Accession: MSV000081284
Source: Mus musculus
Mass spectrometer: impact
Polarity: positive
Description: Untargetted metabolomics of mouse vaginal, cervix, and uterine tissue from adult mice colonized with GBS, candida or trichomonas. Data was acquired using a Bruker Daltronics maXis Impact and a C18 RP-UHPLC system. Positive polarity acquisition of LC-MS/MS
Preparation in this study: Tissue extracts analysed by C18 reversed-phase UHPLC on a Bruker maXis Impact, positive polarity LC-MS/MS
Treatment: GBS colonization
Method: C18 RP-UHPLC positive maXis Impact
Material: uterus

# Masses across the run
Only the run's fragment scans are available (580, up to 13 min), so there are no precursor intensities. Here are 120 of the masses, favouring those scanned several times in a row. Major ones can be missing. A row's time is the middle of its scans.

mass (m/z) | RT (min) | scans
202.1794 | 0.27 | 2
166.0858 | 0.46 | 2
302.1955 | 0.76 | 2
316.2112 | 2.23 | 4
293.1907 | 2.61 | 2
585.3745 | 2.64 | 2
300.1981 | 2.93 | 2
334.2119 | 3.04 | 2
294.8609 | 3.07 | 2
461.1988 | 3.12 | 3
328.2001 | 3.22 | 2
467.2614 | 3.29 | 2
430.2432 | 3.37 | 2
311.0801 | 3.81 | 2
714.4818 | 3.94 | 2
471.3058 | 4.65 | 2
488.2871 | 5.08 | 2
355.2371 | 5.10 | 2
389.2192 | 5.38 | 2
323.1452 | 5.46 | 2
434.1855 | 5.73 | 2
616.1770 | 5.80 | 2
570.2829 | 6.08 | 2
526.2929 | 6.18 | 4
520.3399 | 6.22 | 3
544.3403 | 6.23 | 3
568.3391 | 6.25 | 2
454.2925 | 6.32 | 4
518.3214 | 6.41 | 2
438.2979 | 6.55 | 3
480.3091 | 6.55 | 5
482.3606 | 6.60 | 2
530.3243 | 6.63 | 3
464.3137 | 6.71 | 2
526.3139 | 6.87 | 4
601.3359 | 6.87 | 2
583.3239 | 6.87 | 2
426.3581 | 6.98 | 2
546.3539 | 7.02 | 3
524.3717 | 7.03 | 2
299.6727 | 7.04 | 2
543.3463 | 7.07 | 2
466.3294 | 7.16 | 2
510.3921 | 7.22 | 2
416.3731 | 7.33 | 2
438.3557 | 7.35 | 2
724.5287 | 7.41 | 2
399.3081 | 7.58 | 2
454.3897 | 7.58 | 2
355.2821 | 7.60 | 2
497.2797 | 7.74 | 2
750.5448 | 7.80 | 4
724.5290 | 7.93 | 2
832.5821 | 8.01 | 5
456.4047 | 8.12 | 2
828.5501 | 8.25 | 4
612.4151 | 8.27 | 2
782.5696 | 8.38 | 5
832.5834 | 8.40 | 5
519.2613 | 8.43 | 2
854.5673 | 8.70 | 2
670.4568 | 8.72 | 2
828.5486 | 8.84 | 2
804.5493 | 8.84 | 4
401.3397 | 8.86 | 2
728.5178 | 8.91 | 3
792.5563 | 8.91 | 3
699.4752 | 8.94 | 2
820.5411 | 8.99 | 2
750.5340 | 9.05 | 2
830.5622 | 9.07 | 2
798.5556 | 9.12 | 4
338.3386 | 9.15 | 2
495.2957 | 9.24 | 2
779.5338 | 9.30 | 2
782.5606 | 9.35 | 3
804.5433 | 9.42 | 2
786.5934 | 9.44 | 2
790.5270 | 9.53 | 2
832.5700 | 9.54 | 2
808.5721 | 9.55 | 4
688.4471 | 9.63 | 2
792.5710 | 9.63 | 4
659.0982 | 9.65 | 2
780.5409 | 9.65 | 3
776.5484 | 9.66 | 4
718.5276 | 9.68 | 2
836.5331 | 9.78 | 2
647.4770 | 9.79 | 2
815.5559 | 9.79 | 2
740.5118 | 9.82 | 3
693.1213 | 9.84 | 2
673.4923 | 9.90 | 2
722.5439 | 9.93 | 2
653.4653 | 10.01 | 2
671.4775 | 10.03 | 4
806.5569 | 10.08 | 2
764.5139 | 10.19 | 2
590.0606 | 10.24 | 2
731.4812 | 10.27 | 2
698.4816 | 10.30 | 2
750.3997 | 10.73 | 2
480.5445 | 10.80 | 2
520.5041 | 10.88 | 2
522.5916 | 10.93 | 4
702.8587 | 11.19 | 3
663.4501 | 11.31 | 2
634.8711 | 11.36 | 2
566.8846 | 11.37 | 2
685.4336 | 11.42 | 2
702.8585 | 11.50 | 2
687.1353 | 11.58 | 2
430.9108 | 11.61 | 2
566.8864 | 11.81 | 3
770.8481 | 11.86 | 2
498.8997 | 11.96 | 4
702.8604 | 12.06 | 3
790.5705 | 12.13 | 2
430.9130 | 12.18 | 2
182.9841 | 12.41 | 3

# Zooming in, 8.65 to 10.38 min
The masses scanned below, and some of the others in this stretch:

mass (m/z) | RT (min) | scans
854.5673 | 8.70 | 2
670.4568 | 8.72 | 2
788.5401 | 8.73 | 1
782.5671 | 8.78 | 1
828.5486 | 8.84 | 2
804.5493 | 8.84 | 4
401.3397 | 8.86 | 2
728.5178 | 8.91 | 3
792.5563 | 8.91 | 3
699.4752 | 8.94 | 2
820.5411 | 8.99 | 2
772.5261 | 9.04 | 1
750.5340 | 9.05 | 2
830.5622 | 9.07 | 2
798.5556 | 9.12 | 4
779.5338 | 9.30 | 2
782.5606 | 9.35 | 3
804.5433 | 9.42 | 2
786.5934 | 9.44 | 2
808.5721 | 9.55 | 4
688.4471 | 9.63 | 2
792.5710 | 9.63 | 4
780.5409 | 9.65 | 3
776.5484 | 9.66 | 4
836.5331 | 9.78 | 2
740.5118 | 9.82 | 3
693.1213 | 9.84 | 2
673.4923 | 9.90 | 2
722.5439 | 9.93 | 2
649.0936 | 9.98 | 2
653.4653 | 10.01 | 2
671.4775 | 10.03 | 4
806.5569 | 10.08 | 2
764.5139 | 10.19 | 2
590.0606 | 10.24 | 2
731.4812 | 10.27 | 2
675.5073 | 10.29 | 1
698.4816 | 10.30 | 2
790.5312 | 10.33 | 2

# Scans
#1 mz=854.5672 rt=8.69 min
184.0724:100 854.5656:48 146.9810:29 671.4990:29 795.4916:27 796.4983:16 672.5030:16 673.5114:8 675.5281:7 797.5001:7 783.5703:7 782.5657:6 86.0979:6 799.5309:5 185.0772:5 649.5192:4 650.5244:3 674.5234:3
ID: Fragment formulas: 799.5309 C47H76O8P+, 795.4916 C45H73NaO8P+, 146.9810 C2H5NaO4P+. The ion is C48H82NNaO8P+. (p = 0.97) Class: Glycerophospholipids.

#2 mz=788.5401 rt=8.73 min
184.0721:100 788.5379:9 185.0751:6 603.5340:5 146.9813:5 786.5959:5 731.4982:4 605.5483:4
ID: The ion is C42H79NO10P+. (p = 0.99) Class: Glycerophospholipids.

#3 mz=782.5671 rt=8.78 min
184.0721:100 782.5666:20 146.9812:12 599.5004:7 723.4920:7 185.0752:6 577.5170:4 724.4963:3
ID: The ion is C42H82NNaO8P+. (p = 0.97) Class: Glycerophospholipids.

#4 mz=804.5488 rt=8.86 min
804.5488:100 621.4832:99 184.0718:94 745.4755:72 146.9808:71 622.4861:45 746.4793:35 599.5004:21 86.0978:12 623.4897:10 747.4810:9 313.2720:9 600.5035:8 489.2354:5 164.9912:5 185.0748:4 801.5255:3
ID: The ion is C44H80NNaO8P+. (p = 0.98) Class: Glycerophospholipids.

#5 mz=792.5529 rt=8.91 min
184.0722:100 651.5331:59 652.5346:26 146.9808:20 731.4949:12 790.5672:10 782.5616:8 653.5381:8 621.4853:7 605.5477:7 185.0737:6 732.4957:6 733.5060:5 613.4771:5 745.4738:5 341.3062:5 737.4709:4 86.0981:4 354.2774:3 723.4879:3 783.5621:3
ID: The ion is C45H79NO8P+. (p = 0.97)

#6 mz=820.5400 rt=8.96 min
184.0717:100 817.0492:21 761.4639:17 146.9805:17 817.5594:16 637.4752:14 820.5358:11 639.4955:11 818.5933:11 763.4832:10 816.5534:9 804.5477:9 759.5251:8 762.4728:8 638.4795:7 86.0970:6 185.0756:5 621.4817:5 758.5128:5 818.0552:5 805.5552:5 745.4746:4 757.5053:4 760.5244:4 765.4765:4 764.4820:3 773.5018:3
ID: Losses from the precursor: C3H9N to 761.4639. Tentative composition C44H80NNaO9P+. This scan alone may not settle the call. (p = 0.58)

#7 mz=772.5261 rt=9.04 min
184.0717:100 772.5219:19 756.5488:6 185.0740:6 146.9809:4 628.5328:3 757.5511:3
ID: The ion is C43H76NNaO7P+. (p = 0.94) Class: Glycerophospholipids. This ion alone may not settle the call.

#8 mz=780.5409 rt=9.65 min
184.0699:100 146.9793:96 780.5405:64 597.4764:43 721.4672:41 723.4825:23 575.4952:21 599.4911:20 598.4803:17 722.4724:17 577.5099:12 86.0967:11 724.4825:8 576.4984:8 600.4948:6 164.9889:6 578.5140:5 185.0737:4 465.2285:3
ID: Losses from the precursor: C3H9N to 721.4672. Small ions: 86.0967 C5H12N+.

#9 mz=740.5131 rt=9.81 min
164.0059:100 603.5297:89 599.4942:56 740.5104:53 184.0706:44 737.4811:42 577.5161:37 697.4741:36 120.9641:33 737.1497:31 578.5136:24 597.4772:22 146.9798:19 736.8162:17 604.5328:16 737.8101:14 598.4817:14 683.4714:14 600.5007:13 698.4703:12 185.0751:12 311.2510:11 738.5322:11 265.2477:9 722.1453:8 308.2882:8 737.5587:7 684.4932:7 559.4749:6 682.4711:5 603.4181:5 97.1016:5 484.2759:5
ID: Losses from the precursor: C2H8NO4P to 599.4942. Small ions: 97.1016 C7H13+.

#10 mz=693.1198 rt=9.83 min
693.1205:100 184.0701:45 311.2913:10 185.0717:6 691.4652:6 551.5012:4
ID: Likely inorganic or metal-containing ion. This scan alone may not settle the call. (p = 0.78)

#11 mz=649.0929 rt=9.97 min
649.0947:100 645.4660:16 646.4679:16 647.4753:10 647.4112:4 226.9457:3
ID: Likely inorganic or metal-containing ion. This scan alone may not settle the call. (p = 0.78)

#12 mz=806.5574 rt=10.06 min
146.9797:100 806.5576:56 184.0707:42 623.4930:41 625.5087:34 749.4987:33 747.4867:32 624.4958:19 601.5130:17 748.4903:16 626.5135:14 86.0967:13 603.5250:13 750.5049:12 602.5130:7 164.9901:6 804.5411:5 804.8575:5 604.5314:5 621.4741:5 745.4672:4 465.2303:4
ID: Losses from the precursor: C3H9N to 747.4867. Small ions: 86.0967 C5H12N+.

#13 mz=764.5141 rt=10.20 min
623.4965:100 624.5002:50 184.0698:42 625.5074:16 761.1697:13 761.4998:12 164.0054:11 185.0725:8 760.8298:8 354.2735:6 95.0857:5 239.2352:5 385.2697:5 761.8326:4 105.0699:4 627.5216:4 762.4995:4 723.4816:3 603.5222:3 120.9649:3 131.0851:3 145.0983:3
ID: Losses from the precursor: C2H8NO4P to 623.4965. Small ions: 95.0857 C7H11+.

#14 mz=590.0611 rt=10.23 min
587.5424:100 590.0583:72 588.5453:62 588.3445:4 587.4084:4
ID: Likely inorganic or metal-containing ion. (p = 0.80)

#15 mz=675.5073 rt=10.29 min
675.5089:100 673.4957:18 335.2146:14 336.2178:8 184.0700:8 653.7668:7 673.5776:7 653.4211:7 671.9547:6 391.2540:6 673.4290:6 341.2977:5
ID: Tentative composition C36H72N2O7P+.

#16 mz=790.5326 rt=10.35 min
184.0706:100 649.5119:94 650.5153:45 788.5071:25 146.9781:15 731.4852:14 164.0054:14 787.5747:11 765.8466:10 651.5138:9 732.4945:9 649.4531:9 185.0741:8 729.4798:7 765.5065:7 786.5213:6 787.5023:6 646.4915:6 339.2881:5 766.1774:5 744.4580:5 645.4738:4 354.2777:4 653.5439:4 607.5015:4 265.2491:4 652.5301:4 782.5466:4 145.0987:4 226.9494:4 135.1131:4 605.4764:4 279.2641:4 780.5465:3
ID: Losses from the precursor: C2H8NO4P to 649.5119. The ion is C45H77NO8P+. This scan alone may not settle the call.

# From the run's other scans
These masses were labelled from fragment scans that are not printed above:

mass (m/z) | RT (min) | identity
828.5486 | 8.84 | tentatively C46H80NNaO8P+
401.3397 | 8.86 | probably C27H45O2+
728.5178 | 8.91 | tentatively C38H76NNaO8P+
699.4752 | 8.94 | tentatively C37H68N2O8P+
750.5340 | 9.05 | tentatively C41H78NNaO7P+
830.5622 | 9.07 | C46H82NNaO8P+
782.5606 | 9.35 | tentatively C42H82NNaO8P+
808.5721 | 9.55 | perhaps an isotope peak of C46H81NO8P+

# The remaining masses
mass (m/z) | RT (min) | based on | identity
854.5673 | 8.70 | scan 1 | C48H82NNaO8P+
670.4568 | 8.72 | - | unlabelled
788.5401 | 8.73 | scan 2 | C42H79NO10P+
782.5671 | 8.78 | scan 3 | C42H82NNaO8P+
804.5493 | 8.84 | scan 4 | C44H80NNaO8P+
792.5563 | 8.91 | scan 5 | C45H79NO8P+
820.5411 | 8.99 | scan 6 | tentatively C44H80NNaO9P+
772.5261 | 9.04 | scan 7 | probably C43H76NNaO7P+
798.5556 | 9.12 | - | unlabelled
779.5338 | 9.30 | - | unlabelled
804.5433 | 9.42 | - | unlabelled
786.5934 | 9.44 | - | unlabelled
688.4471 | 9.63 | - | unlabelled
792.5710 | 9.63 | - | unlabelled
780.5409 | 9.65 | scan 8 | unlabelled
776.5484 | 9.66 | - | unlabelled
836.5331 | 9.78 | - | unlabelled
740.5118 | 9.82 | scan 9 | unlabelled
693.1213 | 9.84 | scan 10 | probably an inorganic or metal-containing ion
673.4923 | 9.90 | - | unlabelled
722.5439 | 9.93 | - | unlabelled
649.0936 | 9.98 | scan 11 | probably an inorganic or metal-containing ion
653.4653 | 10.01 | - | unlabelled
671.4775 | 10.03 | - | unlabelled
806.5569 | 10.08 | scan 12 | unlabelled
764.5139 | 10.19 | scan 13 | unlabelled
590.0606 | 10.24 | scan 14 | probably an inorganic or metal-containing ion
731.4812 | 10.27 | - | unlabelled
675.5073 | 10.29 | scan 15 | tentatively C36H72N2O7P+
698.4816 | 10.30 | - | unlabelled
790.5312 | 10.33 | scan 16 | probably C45H77NO8P+